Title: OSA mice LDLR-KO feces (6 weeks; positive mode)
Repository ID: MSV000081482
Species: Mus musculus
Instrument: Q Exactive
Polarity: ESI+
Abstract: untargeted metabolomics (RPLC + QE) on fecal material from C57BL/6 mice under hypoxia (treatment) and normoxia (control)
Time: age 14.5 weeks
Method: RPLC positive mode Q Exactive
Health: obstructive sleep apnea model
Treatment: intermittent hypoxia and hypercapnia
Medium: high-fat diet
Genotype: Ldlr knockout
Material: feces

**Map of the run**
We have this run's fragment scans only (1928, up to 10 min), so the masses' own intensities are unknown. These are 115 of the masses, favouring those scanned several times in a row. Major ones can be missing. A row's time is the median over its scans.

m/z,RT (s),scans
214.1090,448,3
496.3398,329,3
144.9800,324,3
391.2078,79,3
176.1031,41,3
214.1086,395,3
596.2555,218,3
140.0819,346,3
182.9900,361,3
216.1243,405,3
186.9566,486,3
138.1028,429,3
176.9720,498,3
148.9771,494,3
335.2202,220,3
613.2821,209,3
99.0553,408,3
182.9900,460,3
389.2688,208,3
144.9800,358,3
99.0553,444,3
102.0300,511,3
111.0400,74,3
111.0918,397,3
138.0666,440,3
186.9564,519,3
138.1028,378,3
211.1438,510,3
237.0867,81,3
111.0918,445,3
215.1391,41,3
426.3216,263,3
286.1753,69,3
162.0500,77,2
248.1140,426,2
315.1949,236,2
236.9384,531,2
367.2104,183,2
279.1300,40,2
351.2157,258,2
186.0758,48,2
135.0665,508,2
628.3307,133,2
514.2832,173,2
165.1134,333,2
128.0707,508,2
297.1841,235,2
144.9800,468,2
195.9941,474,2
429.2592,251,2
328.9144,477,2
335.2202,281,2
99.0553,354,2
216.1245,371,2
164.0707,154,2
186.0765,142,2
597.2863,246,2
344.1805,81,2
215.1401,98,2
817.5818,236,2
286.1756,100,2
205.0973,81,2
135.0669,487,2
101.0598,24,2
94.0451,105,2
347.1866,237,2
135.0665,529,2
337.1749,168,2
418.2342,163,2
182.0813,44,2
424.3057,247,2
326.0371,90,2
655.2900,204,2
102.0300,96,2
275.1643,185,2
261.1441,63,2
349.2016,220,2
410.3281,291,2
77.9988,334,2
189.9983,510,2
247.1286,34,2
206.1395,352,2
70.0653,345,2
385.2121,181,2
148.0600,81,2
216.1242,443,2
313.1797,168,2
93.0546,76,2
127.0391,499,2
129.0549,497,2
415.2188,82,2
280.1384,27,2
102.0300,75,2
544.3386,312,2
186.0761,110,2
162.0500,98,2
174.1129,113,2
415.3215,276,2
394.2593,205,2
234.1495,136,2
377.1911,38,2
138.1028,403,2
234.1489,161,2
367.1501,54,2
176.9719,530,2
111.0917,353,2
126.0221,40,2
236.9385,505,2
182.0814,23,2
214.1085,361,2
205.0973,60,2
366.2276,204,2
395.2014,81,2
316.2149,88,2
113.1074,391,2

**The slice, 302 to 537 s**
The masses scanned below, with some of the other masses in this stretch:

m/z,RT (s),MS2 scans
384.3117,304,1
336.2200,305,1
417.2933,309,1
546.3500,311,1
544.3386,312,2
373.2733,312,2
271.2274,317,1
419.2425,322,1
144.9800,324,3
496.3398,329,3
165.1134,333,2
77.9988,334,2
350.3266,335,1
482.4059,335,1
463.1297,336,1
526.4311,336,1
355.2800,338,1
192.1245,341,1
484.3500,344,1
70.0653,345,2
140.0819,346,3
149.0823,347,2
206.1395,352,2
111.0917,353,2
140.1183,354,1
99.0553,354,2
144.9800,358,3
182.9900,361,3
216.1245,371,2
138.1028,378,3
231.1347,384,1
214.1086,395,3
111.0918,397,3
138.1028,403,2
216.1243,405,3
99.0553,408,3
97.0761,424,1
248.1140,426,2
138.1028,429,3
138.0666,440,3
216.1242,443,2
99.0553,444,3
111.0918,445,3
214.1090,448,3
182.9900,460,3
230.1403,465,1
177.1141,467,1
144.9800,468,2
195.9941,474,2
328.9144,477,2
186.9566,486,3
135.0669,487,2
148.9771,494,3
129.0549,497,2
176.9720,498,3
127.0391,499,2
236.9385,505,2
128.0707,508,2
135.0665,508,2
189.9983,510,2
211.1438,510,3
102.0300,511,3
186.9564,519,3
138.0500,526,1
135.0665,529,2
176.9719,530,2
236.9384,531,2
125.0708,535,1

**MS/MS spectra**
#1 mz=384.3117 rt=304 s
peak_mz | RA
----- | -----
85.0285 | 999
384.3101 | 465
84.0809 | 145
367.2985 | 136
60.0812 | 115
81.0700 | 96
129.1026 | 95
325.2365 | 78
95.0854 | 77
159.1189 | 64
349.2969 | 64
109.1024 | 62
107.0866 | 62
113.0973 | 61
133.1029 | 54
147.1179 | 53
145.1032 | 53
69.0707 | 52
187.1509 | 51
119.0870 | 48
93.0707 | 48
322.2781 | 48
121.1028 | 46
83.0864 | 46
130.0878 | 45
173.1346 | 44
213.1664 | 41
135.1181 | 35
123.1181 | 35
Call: CAR 15:1, C22H41NO4, [M+H]+; acylcarnitine by its class-specific fragments.
Peak formulas, by exact mass: m/z 384.3101 precursor; m/z 325.2365 C19H33O4+ (loss of C3H9N); m/z 147.1179 C11H15+; m/z 107.0866 C8H11+; m/z 95.0854 C7H11+; m/z 93.0707 C7H9+; m/z 85.0285 C4H5O2+; m/z 84.0809 C5H10N+; m/z 83.0864 C6H11+; m/z 81.0700 C6H9+; m/z 69.0707 C5H9+; m/z 60.0812 C3H10N+

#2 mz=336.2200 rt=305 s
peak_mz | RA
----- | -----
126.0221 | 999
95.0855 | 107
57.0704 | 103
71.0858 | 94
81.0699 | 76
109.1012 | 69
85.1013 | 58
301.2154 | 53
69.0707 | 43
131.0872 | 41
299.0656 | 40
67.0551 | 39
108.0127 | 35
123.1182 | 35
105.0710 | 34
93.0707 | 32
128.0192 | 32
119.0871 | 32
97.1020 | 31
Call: C16H34NO4S+; most likely C16H33NO4S as [M+H]+. No structure assigned. (p = 0.86).
Candidates for C16H33NO4S [M+H]+, with the chance of each: N-tetradecanoyl-taurine, CCCCCCCCCCCCCC(=O)NCCS(=O)(=O)O: 49%; not listed: 51%
Peak formulas, by exact mass: m/z 126.0221 C2H8NO3S+; m/z 109.1012 C8H13+; m/z 95.0855 C7H11+; m/z 85.1013 C6H13+; m/z 81.0699 C6H9+; m/z 71.0858 C5H11+; m/z 69.0707 C5H9+; m/z 57.0704 C4H9+

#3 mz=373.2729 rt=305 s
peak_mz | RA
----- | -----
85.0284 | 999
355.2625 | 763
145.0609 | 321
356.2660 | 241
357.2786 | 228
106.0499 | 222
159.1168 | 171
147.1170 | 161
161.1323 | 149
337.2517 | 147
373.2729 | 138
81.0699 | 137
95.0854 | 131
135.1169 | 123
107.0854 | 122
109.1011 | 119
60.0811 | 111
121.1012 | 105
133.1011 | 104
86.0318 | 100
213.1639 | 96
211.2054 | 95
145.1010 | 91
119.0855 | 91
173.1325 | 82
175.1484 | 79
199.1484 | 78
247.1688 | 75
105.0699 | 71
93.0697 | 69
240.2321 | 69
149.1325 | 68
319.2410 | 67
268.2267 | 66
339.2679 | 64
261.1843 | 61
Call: Composition C24H37O3+; not identified further. (p = 1.00). Likely class: Steroids and steroid derivatives.
Peak formulas, by exact mass: m/z 373.2729 precursor; m/z 355.2625 C24H35O2+ (loss of H2O); m/z 337.2517 C24H33O+ (loss of 2 H2O); m/z 319.2410 C24H31+ (loss of 3 H2O); m/z 261.1843 C17H25O2+ (loss of C7H12O); m/z 247.1688 C16H23O2+ (loss of C8H14O); m/z 213.1639 C16H21+ (loss of C8H16O3); m/z 211.2054 C14H27O+ (loss of C10H10O2); m/z 199.1484 C15H19+ (loss of C9H18O3); m/z 175.1484 C13H19+ (loss of C11H18O3); m/z 173.1325 C13H17+; m/z 161.1323 C12H17+; m/z 159.1168 C12H15+; m/z 149.1325 C11H17+; m/z 147.1170 C11H15+; m/z 145.1010 C11H13+; m/z 135.1169 C10H15+; m/z 133.1011 C10H13+; m/z 121.1012 C9H13+; m/z 119.0855 C9H11+; m/z 109.1011 C8H13+; m/z 107.0854 C8H11+; m/z 105.0699 C8H9+; m/z 95.0854 C7H11+; m/z 93.0697 C7H9+; m/z 85.0284 C4H5O2+; m/z 81.0699 C6H9+

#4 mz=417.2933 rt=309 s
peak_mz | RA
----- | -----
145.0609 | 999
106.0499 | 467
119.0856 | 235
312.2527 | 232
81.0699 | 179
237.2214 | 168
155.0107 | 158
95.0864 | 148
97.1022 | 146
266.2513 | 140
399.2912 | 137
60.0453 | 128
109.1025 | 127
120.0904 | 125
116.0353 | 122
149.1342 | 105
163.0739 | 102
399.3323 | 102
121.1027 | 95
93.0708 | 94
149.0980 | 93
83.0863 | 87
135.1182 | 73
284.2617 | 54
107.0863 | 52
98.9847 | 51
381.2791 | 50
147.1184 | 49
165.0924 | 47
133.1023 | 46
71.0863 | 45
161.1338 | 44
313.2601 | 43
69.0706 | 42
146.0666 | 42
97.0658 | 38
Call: C21H41N2O6+; most likely C21H40N2O6 as [M+H]+. No structure assigned. (p = 0.95). Likely class: Carboxylic acids and derivatives.
Candidates for C21H40N2O6 [M+H]+, with the chance of each: CCCCCCCCCCCCCC(O)CC(=O)NCC(=O)NC(CO)C(=O)O (in silico): 15%; CC(C)CCCCCCCCCCC(O)CC(=O)NCC(=O)NC(CO)C(=O)O (in silico): 6%; not listed: 79%
Peak formulas, by exact mass: m/z 312.2527 C18H34NO3+ (loss of C3H7NO3); m/z 237.2214 C16H29O+ (loss of C5H12N2O5); m/z 145.0609 C5H9N2O3+; m/z 133.1023 C10H13+; m/z 119.0856 C9H11+; m/z 116.0353 C4H6NO3+; m/z 107.0863 C8H11+; m/z 106.0499 C3H8NO3+; m/z 97.1022 C7H13+; m/z 95.0864 C7H11+; m/z 93.0708 C7H9+; m/z 83.0863 C6H11+; m/z 81.0699 C6H9+; m/z 71.0863 C5H11+; m/z 69.0706 C5H9+; m/z 60.0453 C2H6NO+

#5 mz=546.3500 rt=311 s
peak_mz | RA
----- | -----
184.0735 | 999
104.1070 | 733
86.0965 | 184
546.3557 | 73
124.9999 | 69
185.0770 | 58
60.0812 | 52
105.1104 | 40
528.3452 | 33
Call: Ion formula probably C26H54NNaO7P+. Another ion of the same compound would help confirm this. (p = 0.85).
Peak formulas, by exact mass: m/z 546.3557 precursor; m/z 104.1070 C5H14NO+; m/z 86.0965 C5H12N+; m/z 60.0812 C3H10N+

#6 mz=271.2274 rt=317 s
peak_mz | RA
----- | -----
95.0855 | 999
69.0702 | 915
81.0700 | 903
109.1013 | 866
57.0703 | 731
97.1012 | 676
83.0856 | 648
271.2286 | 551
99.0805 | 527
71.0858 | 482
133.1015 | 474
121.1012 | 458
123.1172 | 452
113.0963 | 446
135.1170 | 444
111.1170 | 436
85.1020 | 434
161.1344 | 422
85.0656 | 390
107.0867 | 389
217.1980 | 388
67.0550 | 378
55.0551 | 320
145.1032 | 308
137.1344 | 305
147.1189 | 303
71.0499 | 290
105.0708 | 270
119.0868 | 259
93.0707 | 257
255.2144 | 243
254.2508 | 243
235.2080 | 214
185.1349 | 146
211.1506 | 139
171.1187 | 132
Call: Level 3: related to FA 18:2;O, with -C2H2 (-26.0157 Da). That gives C16H30O3 ([M+H]+). Suggests C2H2 fewer. The formula is firmer than the structure.
Peak formulas, by exact mass: m/z 271.2286 precursor; m/z 135.1170 C10H15+; m/z 133.1015 C10H13+; m/z 123.1172 C9H15+ (loss of C7H16O3); m/z 121.1012 C9H13+; m/z 113.0963 C7H13O+ (loss of C9H18O2); m/z 111.1170 C8H15+ (loss of C8H16O3); m/z 109.1013 C8H13+ (loss of C8H18O3); m/z 105.0708 C8H9+; m/z 99.0805 C6H11O+ (loss of C10H20O2); m/z 97.1012 C7H13+ (loss of C9H18O3); m/z 95.0855 C7H11+ (loss of C9H20O3); m/z 93.0707 C7H9+; m/z 85.1020 C6H13+ (loss of C10H18O3); m/z 85.0656 C5H9O+ (loss of C11H22O2); m/z 83.0856 C6H11+ (loss of C10H20O3); m/z 81.0700 C6H9+ (loss of C10H22O3); m/z 71.0858 C5H11+; m/z 71.0499 C4H7O+; m/z 69.0702 C5H9+; m/z 67.0550 C5H7+; m/z 57.0703 C4H9+; m/z 55.0551 C4H7+

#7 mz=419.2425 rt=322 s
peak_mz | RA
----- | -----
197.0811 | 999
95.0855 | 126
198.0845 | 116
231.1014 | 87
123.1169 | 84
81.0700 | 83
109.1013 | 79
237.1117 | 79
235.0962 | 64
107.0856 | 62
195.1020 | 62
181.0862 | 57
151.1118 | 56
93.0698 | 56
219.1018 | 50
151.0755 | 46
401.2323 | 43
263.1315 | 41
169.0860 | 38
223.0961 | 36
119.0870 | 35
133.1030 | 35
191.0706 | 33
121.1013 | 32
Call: Composition C24H35O6+; not identified further. (p = 0.99). Likely class: Prenol lipids.
Peak formulas, by exact mass: m/z 401.2323 C24H33O5+ (loss of H2O); m/z 237.1117 C13H17O4+ (loss of C11H18O2); m/z 235.0962 C13H15O4+ (loss of C11H20O2); m/z 231.1014 C14H15O3+ (loss of C10H20O3); m/z 219.1018 C13H15O3+; m/z 197.0811 C10H13O4+; m/z 195.1020 C11H15O3+; m/z 181.0862 C10H13O3+; m/z 151.1118 C10H15O+; m/z 151.0755 C9H11O2+; m/z 123.1169 C9H15+; m/z 109.1013 C8H13+; m/z 107.0856 C8H11+; m/z 95.0855 C7H11+; m/z 93.0698 C7H9+; m/z 81.0700 C6H9+

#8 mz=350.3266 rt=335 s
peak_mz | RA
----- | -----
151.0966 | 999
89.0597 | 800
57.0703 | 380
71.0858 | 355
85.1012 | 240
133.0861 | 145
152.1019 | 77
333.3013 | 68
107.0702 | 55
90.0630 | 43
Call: [M+NH4]+ of C19H40O4; a weak lead is 2-[2-(2-tridecoxyethoxy)ethoxy]ethanol, CCCCCCCCCCCCCOCCOCCOCCO or something close to it. (p = 0.59). Likely class: Organooxygen compounds.
Peak formulas, by exact mass: m/z 333.3013 C19H41O4+ (loss of NH3); m/z 151.0966 C6H15O4+ (loss of C13H29N); m/z 107.0702 C4H11O3+; m/z 85.1012 C6H13+; m/z 71.0858 C5H11+; m/z 57.0703 C4H9+

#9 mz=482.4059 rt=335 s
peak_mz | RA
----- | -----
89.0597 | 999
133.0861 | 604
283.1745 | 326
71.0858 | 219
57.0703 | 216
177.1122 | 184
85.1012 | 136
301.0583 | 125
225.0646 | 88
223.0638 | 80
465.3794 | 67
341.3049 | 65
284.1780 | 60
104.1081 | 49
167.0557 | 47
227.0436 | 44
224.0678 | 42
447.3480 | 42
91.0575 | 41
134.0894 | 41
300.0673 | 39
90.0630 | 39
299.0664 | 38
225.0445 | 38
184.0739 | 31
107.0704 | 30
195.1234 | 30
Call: C25H56NO7+; most likely C25H52O7 as [M+NH4]+. No structure assigned. (p = 0.95). Likely class: Organooxygen compounds.
Candidates for C25H52O7 [M+NH4]+, with the chance of each: CCCCCCCCCCCCCOCCOCCOCCOCCOCCOCCO: 48%; not listed: 52%
Peak formulas, by exact mass: m/z 465.3794 C25H53O7+ (loss of NH3); m/z 283.1745 C12H27O7+ (loss of C13H29N); m/z 167.0557 C5H11O6+; m/z 85.1012 C6H13+; m/z 71.0858 C5H11+; m/z 57.0703 C4H9+

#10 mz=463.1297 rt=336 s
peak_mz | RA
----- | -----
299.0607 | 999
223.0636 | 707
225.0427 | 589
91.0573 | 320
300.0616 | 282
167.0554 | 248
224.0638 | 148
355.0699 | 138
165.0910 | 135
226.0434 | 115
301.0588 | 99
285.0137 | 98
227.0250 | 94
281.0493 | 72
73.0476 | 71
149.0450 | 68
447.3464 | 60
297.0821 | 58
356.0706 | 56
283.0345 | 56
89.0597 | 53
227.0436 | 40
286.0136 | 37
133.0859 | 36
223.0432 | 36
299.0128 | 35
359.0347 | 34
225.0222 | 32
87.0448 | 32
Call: Reads as siloxane background ion. (p = 0.99)

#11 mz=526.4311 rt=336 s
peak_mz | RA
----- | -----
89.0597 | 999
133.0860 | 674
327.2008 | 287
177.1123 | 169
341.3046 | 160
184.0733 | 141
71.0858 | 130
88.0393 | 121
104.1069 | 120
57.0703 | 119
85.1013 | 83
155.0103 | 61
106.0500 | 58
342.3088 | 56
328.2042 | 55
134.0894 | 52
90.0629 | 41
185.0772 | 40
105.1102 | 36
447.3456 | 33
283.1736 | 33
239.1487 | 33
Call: C27H60NO8+; most likely C27H56O8 as [M+NH4]+. No structure assigned. (p = 0.93). Likely class: Organooxygen compounds.
Candidates for C27H56O8 [M+NH4]+, with the chance of each: CCCCCCCCCCCCCOCCOCCOCCOCCOCCOCCOCCO: 19%; CCCCCCCCCCCC(C)OCCOCCOCCOCCOCCOCCOCCO (in silico): 10%; not listed: 71%
Peak formulas, by exact mass: m/z 327.2008 C14H31O8+ (loss of C13H29N); m/z 85.1013 C6H13+; m/z 71.0858 C5H11+; m/z 57.0703 C4H9+

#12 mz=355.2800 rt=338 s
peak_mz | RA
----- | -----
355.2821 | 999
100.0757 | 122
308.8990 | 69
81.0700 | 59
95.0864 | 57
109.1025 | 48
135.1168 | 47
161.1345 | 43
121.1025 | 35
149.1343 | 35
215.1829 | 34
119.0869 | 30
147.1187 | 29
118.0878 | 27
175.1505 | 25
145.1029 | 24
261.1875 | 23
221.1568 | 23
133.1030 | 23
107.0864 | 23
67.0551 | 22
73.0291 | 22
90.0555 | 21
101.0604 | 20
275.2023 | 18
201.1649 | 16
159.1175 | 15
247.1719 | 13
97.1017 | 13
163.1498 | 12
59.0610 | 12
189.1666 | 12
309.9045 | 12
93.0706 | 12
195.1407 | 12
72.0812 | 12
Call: Comes out with scan 8, and together they fit one molecule, C19H40O4, as [M+NH4]+ there and [M+Na]+ here. Without that clue: By mass alone: 135.1168 C10H15+, 107.0864 C8H11+, 101.0604 C5H9O2+, 97.1017 C7H13+, 95.0864 C7H11+, 93.0706 C7H9+, 90.0555 C3H8NO2+, 81.0700 C6H9+, 73.0291 C3H5O2+, 72.0812 C4H10N+, 67.0551 C5H7+, 59.0610 C2H7N2+. Formula: undetermined. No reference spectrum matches.

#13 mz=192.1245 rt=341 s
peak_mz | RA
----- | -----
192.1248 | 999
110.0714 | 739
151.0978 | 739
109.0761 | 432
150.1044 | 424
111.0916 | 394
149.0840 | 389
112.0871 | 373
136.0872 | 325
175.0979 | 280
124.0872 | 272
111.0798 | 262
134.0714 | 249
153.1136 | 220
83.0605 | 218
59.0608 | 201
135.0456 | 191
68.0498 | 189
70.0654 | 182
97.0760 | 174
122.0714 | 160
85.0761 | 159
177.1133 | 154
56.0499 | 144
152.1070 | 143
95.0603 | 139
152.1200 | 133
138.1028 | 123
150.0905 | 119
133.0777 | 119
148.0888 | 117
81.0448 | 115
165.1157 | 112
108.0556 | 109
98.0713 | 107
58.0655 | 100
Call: Composition C9H14N5+; not identified further. (p = 0.96).
Peak formulas, by exact mass: m/z 192.1248 precursor; m/z 175.0979 C9H11N4+ (loss of NH3); m/z 153.1136 C7H13N4+ (loss of C2HN); m/z 151.0978 C7H11N4+ (loss of C2H3N); m/z 150.0905 C7H10N4+•; m/z 138.1028 C7H12N3+ (loss of C2H2N2); m/z 136.0872 C7H10N3+ (loss of C2H4N2); m/z 134.0714 C7H8N3+ (loss of C2H6N2); m/z 124.0872 C6H10N3+ (loss of C3H4N2); m/z 122.0714 C6H8N3+ (loss of C3H6N2); m/z 112.0871 C5H10N3+ (loss of C4H4N2); m/z 111.0916 C6H11N2+ (loss of C3H3N3); m/z 110.0714 C5H8N3+ (loss of C4H6N2); m/z 109.0761 C6H9N2+ (loss of C3H5N3); m/z 108.0556 C5H6N3+ (loss of C4H8N2); m/z 98.0713 C4H8N3+ (loss of C5H6N2); m/z 97.0760 C5H9N2+ (loss of C4H5N3); m/z 95.0603 C5H7N2+ (loss of C4H7N3); m/z 85.0761 C4H9N2+ (loss of C5H5N3); m/z 83.0605 C4H7N2+ (loss of C5H7N3); m/z 81.0448 C4H5N2+ (loss of C5H9N3); m/z 70.0654 C4H8N+ (loss of C5H6N4); m/z 68.0498 C4H6N+ (loss of C5H8N4); m/z 59.0608 C2H7N2+ (loss of C7H7N3); m/z 58.0655 C3H8N+ (loss of C6H6N4); m/z 56.0499 C3H6N+ (loss of C6H8N4)

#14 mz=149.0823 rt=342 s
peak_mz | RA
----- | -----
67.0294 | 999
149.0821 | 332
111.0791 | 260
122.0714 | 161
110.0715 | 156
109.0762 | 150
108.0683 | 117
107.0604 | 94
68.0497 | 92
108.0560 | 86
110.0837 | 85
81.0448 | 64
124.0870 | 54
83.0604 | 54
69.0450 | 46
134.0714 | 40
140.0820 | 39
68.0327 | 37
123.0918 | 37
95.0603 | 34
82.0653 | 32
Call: Composition C7H9N4+; not identified further. (p = 1.00).
Peak formulas, by exact mass: m/z 149.0821 precursor; m/z 122.0714 C6H8N3+ (loss of HCN); m/z 110.0715 C5H8N3+ (loss of C2HN); m/z 109.0762 C6H9N2+ (loss of CN2); m/z 108.0683 C6H8N2+•; m/z 108.0560 C5H6N3+ (loss of C2H3N); m/z 107.0604 C6H7N2+ (loss of CH2N2); m/z 83.0604 C4H7N2+ (loss of C3H2N2); m/z 81.0448 C4H5N2+ (loss of C3H4N2); m/z 69.0450 C3H5N2+ (loss of C4H4N2); m/z 68.0497 C4H6N+ (loss of C3H3N3); m/z 67.0294 C3H3N2+ (loss of C4H6N2)

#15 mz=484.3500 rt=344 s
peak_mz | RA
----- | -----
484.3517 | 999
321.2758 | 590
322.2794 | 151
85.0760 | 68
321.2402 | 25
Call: By mass alone: 85.0760 C4H9N2+. Tentative formulas, best first: C24H46N5O5+, score 0.08. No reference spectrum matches.

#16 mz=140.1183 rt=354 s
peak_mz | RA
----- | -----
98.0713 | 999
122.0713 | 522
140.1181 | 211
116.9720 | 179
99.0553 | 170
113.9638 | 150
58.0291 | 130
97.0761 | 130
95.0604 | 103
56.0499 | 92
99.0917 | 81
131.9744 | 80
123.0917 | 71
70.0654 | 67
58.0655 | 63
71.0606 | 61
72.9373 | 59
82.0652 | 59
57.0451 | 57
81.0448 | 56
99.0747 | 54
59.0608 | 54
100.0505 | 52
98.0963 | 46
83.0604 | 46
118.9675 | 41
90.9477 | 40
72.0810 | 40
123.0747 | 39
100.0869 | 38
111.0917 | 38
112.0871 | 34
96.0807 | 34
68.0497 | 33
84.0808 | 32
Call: C7H14N3+; most likely C7H13N3 as [M+H]+. No structure assigned. (p = 0.96).
Peak formulas, by exact mass: m/z 140.1181 precursor; m/z 123.0917 C7H11N2+ (loss of NH3); m/z 99.0917 C5H11N2+ (loss of C2H3N); m/z 98.0963 C6H12N+ (loss of CH2N2); m/z 98.0713 C4H8N3+ (loss of C3H6); m/z 97.0761 C5H9N2+ (loss of C2H5N); m/z 95.0604 C5H7N2+ (loss of C2H7N); m/z 83.0604 C4H7N2+ (loss of C3H7N); m/z 82.0652 C5H8N+ (loss of C2H6N2); m/z 81.0448 C4H5N2+ (loss of C3H9N); m/z 71.0606 C3H7N2+ (loss of C4H7N); m/z 70.0654 C4H8N+ (loss of C3H6N2); m/z 59.0608 C2H7N2+ (loss of C5H7N); m/z 58.0655 C3H8N+ (loss of C4H6N2); m/z 57.0451 C2H5N2+ (loss of C5H9N); m/z 56.0499 C3H6N+ (loss of C4H8N2)

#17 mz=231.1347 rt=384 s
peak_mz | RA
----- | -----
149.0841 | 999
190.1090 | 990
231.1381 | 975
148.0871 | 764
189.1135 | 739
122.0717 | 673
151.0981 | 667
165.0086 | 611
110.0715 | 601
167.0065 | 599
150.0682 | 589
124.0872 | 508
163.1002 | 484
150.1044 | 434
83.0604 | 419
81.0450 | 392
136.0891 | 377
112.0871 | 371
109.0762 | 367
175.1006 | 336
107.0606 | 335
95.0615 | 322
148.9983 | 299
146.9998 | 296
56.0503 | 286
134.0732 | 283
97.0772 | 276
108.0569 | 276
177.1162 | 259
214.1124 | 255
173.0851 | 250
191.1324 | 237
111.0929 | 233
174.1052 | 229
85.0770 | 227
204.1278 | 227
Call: Neutral losses: C6H10O4 to 85.0770. By mass alone: 109.0762 C6H9N2+, 95.0615 C5H7N2+, 85.0770 C4H9N2+, 83.0604 C4H7N2+, 81.0450 C4H5N2+, 56.0503 C3H6N+. Formula: undetermined. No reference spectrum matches.

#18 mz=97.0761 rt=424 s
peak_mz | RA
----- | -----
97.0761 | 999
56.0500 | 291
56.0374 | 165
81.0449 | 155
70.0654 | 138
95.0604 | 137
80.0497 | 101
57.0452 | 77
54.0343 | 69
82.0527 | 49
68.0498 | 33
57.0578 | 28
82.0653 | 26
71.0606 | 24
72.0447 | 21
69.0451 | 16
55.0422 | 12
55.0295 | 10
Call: Composition C5H9N2+; not identified further. (p = 1.00).
Peak formulas, by exact mass: m/z 97.0761 precursor; m/z 81.0449 C4H5N2+ (loss of CH4); m/z 80.0497 C5H6N+ (loss of NH3); m/z 71.0606 C3H7N2+ (loss of C2H2); m/z 70.0654 C4H8N+ (loss of HCN); m/z 69.0451 C3H5N2+ (loss of C2H4); m/z 68.0498 C4H6N+ (loss of CH3N); m/z 57.0452 C2H5N2+ (loss of C3H4); m/z 56.0500 C3H6N+ (loss of C2H3N); m/z 54.0343 C3H4N+ (loss of C2H5N)

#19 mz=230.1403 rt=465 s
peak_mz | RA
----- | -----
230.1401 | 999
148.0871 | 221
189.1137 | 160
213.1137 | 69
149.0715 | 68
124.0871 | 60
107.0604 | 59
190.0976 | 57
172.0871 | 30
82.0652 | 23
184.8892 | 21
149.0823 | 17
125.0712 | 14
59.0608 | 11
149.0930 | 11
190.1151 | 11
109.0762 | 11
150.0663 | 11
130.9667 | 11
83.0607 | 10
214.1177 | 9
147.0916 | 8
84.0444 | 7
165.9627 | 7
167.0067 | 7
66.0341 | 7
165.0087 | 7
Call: Composition C12H16N5+; not identified further. (p = 1.00). Likely class: Diazines.
Peak formulas, by exact mass: m/z 230.1401 precursor; m/z 213.1137 C12H13N4+ (loss of NH3); m/z 189.1137 C10H13N4+ (loss of C2H3N); m/z 172.0871 C10H10N3+ (loss of C2H6N2); m/z 149.0823 C7H9N4+ (loss of C5H7N); m/z 148.0871 C8H10N3+ (loss of C4H6N2); m/z 124.0871 C6H10N3+ (loss of C6H6N2); m/z 109.0762 C6H9N2+ (loss of C6H7N3); m/z 107.0604 C6H7N2+ (loss of C6H9N3); m/z 83.0607 C4H7N2+ (loss of C8H9N3); m/z 82.0652 C5H8N+ (loss of C7H8N4); m/z 59.0608 C2H7N2+ (loss of C10H9N3)

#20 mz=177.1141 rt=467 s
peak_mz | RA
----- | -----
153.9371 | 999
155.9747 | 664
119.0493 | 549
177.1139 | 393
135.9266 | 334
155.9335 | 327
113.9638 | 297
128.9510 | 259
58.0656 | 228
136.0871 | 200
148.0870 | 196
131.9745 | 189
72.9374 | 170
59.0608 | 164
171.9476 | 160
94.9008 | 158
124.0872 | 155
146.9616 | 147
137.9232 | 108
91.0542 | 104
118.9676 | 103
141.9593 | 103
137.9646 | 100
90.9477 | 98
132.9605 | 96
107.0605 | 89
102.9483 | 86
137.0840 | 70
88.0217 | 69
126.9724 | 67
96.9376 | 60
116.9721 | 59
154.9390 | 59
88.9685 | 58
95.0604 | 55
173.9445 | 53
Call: Reads as inorganic or metal-containing ion. A better scan would help confirm this. (p = 0.76)

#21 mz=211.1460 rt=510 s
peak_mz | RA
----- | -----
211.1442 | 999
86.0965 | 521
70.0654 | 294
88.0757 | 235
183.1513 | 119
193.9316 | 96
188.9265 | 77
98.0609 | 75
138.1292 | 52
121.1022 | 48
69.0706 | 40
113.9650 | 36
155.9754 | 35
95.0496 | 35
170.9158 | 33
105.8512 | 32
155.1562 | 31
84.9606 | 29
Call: Neutral losses: CO to 183.1513. By mass alone: 121.1022 C9H13+, 98.0609 C5H8NO+, 95.0496 C6H7O+, 88.0757 C4H10NO+, 86.0965 C5H12N+, 70.0654 C4H8N+, 69.0706 C5H9+. Formula: undetermined. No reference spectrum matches.

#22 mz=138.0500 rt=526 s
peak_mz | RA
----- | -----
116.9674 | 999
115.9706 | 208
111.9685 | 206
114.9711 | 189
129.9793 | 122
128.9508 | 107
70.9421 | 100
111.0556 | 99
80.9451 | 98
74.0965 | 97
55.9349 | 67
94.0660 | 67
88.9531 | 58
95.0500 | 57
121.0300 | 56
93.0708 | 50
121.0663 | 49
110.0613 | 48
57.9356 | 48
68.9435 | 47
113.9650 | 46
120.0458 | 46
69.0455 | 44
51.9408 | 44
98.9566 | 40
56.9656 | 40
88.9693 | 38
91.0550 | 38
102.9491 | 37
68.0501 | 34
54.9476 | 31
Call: Formula: undetermined. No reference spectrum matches.

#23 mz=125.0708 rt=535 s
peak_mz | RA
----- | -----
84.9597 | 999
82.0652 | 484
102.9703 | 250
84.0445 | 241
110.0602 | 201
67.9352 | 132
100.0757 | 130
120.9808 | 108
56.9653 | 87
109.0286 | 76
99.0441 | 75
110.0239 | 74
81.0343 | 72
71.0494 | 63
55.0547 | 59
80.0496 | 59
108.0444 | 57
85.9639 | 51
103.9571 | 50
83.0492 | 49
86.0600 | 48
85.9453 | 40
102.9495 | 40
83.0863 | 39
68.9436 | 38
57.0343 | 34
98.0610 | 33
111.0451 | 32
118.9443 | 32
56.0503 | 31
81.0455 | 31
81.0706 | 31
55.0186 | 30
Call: Ion formula probably C6H9N2O+. Much of the strong signal is not assigned to this ion.

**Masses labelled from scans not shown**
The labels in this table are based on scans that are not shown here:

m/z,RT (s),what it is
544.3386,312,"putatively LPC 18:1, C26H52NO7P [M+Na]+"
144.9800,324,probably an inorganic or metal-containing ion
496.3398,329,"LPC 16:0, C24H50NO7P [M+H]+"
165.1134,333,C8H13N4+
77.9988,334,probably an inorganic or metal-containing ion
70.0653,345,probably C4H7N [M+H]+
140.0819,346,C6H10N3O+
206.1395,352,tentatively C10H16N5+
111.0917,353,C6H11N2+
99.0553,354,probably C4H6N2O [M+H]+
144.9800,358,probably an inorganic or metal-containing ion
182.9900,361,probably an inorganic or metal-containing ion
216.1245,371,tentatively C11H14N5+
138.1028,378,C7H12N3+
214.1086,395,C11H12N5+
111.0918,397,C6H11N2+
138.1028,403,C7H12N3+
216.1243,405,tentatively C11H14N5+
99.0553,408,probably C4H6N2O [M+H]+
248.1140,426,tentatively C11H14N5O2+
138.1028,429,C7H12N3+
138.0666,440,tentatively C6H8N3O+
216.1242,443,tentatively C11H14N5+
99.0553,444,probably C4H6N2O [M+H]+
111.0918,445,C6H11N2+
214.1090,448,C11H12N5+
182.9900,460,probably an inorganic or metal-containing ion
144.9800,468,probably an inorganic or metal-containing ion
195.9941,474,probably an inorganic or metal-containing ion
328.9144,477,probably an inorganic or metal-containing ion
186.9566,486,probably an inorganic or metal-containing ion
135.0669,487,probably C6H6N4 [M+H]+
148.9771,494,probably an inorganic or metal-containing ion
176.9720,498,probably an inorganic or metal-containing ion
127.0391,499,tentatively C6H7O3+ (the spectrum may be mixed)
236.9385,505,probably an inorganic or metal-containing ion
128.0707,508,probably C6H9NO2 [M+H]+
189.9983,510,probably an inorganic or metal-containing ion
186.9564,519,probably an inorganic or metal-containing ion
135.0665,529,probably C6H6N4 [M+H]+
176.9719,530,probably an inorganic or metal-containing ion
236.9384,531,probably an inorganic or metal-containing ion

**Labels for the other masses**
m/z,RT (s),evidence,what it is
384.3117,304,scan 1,"CAR 15:1, C22H41NO4 [M+H]+"
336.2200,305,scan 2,probably C16H33NO4S [M+H]+
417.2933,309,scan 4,probably C21H40N2O6 [M+H]+
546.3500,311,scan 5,tentatively C26H54NNaO7P+
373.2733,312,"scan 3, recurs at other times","C24H37O3+ (perhaps background, or a peak's tail)"
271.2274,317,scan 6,probably C16H30O3 [M+H]+
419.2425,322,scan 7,C24H35O6+
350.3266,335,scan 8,"tentatively 2-[2-(2-tridecoxyethoxy)ethoxy]ethanol or an isomer, C19H40O4 [M+NH4]+, usually a lab contaminant"
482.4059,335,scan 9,probably C25H52O7 [M+NH4]+
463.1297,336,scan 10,probably a siloxane background ion
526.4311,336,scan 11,probably C27H56O8 [M+NH4]+
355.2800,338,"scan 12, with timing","probably [M+Na]+ of the molecule that gives 350.3266 (tentatively 2-[2-(2-tridecoxyethoxy)ethoxy]ethanol or an isomer), usually a lab contaminant"
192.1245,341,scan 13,C9H14N5+
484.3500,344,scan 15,no label
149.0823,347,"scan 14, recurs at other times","C7H9N4+ (perhaps background, or a peak's tail)"
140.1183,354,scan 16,probably C7H13N3 [M+H]+
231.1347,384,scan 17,no label
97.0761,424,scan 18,C5H9N2+
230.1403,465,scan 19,C12H16N5+
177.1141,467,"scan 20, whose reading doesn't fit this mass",no label
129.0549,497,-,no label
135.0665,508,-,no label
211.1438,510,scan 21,no label
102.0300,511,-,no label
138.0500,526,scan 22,no label
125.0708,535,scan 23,tentatively C6H9N2O+ (the spectrum may be mixed)

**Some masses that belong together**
- At 335 s, 2 masses probably come from one molecule, tentatively 2-[2-(2-tridecoxyethoxy)ethoxy]ethanol or an isomer (C19H40O4), usually a lab contaminant: 350.3266 [M+NH4]+ and 355.2800 [M+Na]+.